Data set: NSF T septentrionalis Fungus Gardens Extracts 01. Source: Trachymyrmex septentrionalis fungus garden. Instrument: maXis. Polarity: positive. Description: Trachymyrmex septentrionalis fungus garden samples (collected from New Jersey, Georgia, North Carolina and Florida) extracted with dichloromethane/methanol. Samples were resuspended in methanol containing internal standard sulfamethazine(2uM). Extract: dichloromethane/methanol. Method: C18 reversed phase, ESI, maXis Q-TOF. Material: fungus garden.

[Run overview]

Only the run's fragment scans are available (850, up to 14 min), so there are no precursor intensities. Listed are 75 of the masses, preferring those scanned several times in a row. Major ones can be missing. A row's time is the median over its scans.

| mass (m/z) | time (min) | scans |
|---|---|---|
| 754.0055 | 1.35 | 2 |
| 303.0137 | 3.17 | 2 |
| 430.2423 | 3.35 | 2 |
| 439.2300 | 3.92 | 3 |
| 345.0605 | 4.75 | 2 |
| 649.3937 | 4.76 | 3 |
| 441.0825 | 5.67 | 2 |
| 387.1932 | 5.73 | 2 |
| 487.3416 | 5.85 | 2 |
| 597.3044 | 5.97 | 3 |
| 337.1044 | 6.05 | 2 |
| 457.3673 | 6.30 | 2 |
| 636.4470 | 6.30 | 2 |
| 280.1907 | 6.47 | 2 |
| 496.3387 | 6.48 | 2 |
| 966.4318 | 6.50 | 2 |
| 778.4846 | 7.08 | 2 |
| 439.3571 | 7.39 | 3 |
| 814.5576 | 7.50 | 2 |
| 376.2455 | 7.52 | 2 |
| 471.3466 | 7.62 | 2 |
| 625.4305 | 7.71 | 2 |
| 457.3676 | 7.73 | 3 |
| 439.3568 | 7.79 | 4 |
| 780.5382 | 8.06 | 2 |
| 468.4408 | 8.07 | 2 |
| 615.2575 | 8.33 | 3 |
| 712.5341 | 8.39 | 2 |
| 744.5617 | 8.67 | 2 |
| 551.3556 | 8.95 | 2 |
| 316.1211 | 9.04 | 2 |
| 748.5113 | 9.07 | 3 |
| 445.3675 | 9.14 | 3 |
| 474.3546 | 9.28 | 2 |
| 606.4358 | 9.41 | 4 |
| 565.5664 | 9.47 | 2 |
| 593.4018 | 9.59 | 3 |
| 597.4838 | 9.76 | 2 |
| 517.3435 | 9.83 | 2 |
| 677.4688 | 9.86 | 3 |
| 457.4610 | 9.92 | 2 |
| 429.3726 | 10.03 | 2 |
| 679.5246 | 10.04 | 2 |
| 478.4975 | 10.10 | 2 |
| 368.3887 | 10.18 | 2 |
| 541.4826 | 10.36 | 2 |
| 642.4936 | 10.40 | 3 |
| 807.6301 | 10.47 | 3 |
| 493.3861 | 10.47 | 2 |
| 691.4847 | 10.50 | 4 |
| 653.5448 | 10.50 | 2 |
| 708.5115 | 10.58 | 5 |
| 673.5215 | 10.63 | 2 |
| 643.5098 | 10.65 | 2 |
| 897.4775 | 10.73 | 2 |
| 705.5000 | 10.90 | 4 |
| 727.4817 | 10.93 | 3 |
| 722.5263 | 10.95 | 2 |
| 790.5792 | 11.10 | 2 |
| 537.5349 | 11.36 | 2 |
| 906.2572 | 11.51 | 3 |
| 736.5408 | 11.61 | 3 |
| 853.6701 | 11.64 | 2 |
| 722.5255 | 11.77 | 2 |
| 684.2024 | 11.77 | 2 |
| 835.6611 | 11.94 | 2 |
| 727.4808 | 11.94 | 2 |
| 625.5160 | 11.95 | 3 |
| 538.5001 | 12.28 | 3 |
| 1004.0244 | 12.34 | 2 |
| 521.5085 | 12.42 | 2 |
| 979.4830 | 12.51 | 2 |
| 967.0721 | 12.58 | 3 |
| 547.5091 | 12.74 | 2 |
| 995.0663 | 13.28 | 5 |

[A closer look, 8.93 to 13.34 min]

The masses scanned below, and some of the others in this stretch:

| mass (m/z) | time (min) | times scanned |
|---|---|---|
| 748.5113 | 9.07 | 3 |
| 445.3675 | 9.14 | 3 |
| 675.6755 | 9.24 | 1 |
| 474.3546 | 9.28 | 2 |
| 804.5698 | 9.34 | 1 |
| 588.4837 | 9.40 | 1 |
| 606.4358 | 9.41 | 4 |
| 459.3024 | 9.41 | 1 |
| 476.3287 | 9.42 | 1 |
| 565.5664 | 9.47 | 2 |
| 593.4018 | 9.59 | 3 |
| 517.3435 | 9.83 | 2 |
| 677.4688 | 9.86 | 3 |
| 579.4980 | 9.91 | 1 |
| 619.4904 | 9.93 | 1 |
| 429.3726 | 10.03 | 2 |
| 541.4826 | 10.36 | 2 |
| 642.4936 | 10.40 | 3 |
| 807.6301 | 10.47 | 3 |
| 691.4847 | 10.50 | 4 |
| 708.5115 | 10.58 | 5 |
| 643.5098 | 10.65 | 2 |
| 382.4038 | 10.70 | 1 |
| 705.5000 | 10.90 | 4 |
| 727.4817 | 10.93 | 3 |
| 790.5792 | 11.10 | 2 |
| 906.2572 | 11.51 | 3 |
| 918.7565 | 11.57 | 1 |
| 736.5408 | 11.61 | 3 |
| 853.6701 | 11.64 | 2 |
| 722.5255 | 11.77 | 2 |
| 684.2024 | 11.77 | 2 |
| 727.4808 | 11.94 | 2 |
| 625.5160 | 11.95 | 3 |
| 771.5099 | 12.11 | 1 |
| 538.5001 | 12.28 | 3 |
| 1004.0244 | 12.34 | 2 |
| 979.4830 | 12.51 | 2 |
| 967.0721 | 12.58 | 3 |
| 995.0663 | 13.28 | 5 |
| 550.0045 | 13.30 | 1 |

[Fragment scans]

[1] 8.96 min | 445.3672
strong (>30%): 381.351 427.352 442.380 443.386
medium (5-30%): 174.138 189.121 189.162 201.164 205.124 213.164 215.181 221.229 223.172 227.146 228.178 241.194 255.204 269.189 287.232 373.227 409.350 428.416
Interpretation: The ion is C29H49O3+.

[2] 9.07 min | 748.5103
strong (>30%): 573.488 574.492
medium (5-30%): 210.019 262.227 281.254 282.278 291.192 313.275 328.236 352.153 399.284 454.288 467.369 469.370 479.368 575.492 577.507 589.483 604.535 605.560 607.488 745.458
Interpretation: Best ion formula, uncertain: C39H75NO10P+. A better scan would help confirm this. Estimated probability 0.72.
Annotated peaks:
- 282.278: C18H36NO+
- 313.275: C22H35N+•
- 573.488: C37H65O4+
- 577.507: C36H67NO4+•
- 589.483: C37H65O5+

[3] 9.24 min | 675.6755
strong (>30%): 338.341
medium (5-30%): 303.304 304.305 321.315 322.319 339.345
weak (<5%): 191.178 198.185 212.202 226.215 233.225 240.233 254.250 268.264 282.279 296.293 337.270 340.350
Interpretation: The ion is C44H87N2O2+. Estimated probability 1.00.
Annotated peaks:
- 240.233: C15H30NO+
- 303.304: C22H39+
- 321.315: C22H41O+
- 338.341: C22H44NO+

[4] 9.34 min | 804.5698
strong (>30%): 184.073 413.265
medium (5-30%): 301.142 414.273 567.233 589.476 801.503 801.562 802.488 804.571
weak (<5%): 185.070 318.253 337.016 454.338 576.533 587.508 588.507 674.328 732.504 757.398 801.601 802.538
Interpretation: A weak lead: PS 37:1, C43H82NO10P, [M+H]+. A better scan would help confirm this. Estimated probability 0.68.
Annotated peaks:
- 184.073: C5H15NO4P+
- 413.265: C19H42O7P+
- 804.571: C43H83NO10P+ precursor

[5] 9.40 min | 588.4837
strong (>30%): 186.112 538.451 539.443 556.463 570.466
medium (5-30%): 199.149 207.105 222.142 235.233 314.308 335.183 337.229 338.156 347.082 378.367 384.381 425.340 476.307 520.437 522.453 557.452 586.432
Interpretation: Best ion formula, uncertain: C33H66NO7+. A better scan would help confirm this.

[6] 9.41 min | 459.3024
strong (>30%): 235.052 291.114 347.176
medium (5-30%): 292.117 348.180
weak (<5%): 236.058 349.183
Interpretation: Ion C28H44O3P+, likely [M+H]+ of C28H43O3P; structure open. Estimated probability 0.91.
Annotated peaks:
- 235.052: C12H12O3P+
- 291.114: C16H20O3P+
- 347.176: C20H28O3P+
Candidates for C28H43O3P [M+H]+, with the chance of each:
- bis(2,4-ditert-butylphenyl) hydrogen phosphite, CC(C)(C)c1ccc(OP(O)Oc2ccc(C(C)(C)C)cc2C(C)(C)C)c(C(C)(C)C)c1 (49%)
- bis(3,5-ditert-butylphenyl) hydrogen phosphite, CC(C)(C)c1cc(OP(O)Oc2cc(C(C)(C)C)cc(C(C)(C)C)c2)cc(C(C)(C)C)c1 (3%)
- bis(3,4-ditert-butylphenyl) hydrogen phosphite, CC(C)(C)c1ccc(OP(O)Oc2ccc(C(C)(C)C)c(C(C)(C)C)c2)cc1C(C)(C)C (3%)
- something else (45%)

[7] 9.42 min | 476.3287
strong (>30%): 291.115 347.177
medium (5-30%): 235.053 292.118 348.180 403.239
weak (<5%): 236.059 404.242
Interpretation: Elutes with scan 6, and together they fit one molecule, C28H43O3P, as [M+H]+ there and [M+NH4]+ here. Tentatively bis(2,4-ditert-butylphenyl) hydrogen phosphite, CC(C)(C)c1ccc(OP(O)Oc2ccc(C(C)(C)C)cc2C(C)(C)C)c(C(C)(C)C)c1 (C28H43O3P, [M+NH4]+). Estimated probability 0.57.
Annotated peaks:
- 235.053: C12H12O3P+
- 291.115: C16H20O3P+
- 347.177: C20H28O3P+
- 403.239: C24H36O3P+
Candidates for C28H43O3P [M+NH4]+, with the chance of each:
- bis(2,4-ditert-butylphenyl) hydrogen phosphite, CC(C)(C)c1ccc(OP(O)Oc2ccc(C(C)(C)C)cc2C(C)(C)C)c(C(C)(C)C)c1 (57%)
- something else (43%)

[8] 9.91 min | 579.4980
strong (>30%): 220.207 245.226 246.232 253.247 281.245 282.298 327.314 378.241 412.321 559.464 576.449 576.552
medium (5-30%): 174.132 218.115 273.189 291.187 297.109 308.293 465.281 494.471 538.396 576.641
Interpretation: Best ion formula, uncertain: C36H67O5+. A better scan would help confirm this. Much of the strong signal is not assigned to this ion.

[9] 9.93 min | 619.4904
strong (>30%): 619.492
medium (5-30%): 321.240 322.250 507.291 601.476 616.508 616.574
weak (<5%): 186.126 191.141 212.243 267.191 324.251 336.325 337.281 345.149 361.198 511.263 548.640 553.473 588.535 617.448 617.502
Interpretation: Best ion formula, uncertain: C36H68NaO6+. This ion alone may not settle the call.

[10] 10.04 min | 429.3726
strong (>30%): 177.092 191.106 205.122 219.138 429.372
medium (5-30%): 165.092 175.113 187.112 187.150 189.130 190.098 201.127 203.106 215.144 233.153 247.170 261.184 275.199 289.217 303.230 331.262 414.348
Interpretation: The ion is C29H49O2+. Estimated probability 0.91.
Annotated peaks:
- 187.112: C13H15O+
- 190.098: C12H14O2+•
- 191.106: C12H15O2+
- 201.127: C14H17O+
- 203.106: C13H15O2+
- 205.122: C13H17O2+
- 215.144: C15H19O+
- 219.138: C14H19O2+
- 233.153: C15H21O2+
- 247.170: C16H23O2+
- 261.184: C17H25O2+
- 289.217: C19H29O2+
- 303.230: C20H31O2+
- 331.262: C22H35O2+
- 414.348: C28H46O2+•
- 429.372: C29H49O2+ precursor
Candidates, with the chance of each:
- Cc1c(C)c2c(c(C)c1O)C=CC(C)(CCCC(C)CCCC(C)CCCC(C)C)O2 as [M+H]+ (14%)
- Tocopherylquinone, CC1=C(C)C(=O)C(CCC(C)(O)CCCC(C)CCCC(C)CCCC(C)C)=C(C)C1=O as [M+H-H2O]+ (4%)
- something else (82%)

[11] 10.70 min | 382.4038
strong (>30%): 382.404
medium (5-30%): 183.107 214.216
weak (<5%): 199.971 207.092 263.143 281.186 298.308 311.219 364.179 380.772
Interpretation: Best ion formula, uncertain: C25H52NO+.

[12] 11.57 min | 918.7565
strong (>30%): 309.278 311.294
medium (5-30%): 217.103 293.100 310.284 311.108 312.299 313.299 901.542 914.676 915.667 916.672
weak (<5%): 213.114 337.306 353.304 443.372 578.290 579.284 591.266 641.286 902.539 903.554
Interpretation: Best ion formula, uncertain: C57H101NNaO6+. This ion alone may not settle the call. Estimated probability 0.52.
Annotated peaks:
- 293.100: C13H18NaO6+
- 311.294: C20H39O2+

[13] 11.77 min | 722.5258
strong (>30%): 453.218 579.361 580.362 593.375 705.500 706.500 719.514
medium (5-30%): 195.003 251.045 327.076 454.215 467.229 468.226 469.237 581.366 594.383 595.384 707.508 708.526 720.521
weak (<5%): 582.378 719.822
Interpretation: Ion C38H73N3NaO8+; neutral C38H73N3O8, RDBE 4; structure open.
Annotated peaks:
- 454.215: C19H33N3NaO8+
- 579.361: C29H52N2NaO8+
- 593.375: C30H54N2NaO8+
- 594.383: C30H55N2NaO8+•
- 705.500: C38H70N2NaO8+
- 706.500: C37H69N3NaO8+
- 707.508: C37H70N3NaO8+•

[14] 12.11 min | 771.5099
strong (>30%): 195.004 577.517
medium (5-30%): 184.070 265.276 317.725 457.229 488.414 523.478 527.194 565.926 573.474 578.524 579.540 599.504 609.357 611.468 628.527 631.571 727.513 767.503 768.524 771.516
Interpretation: Ion C40H77NaO10P+, likely [M+Na]+ of C40H77O10P; structure open. A better scan would help confirm this. Estimated probability 0.75.
Annotated peaks:
- 195.004: C3H9NaO6P+
- 599.504: C39H67O4+
- 611.468: C39H63O5+
- 771.516: C40H77NaO10P+ precursor

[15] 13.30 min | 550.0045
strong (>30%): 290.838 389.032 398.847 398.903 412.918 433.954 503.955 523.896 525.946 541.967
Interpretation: Reads as inorganic or metal-containing ion. Estimated probability 0.65.

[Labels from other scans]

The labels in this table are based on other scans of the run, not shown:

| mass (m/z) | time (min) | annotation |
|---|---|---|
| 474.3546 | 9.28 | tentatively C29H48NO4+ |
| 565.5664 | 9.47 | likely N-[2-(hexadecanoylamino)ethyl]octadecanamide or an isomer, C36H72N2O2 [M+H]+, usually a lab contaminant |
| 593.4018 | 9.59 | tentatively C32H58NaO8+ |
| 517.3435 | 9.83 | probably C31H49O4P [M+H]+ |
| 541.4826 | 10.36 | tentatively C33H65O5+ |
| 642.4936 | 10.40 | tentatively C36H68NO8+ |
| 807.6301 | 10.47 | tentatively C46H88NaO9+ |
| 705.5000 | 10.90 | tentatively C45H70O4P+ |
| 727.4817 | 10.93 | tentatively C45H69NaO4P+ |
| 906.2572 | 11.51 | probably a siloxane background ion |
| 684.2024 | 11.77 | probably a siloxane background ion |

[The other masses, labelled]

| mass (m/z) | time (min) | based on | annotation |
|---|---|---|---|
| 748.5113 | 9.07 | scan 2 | tentatively C39H75NO10P+ |
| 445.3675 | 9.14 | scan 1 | probably C29H49O3+ |
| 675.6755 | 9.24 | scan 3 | C44H87N2O2+ |
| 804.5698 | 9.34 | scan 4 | tentatively PS 37:1, C43H82NO10P [M+H]+ |
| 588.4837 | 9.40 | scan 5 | tentatively C33H66NO7+ |
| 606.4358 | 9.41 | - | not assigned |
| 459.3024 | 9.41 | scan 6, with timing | probably [M+H]+ of the molecule that gives 476.3287 (C28H43O3P), usually a lab contaminant |
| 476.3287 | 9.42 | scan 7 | tentatively bis(2,4-ditert-butylphenyl) hydrogen phosphite, C28H43O3P [M+NH4]+, usually a lab contaminant |
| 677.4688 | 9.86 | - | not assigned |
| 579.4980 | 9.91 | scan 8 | tentatively C36H67O5+ (the spectrum may be mixed) |
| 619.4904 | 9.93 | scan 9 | tentatively C36H68NaO6+ |
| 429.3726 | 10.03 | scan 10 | C29H49O2+ |
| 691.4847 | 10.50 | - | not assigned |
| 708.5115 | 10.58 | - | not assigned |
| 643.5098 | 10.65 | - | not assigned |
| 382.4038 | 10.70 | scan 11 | tentatively C25H52NO+ |
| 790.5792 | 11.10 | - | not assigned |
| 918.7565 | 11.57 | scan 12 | tentatively C57H101NNaO6+ |
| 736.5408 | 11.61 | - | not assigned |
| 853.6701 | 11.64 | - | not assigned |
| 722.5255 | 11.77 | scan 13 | C38H73N3NaO8+ |
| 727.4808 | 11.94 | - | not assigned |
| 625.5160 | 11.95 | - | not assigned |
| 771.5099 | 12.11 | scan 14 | probably C40H77O10P [M+Na]+ |
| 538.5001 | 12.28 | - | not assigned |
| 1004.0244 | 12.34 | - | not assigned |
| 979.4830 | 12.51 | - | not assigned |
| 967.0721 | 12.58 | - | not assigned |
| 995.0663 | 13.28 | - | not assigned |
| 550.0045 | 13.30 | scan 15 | probably an inorganic or metal-containing ion |

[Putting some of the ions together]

- At 9.42 min, 2 masses probably come from one molecule, tentatively bis(2,4-ditert-butylphenyl) hydrogen phosphite (C28H43O3P), usually a lab contaminant: 476.3287 [M+NH4]+ and 459.3024 [M+H]+.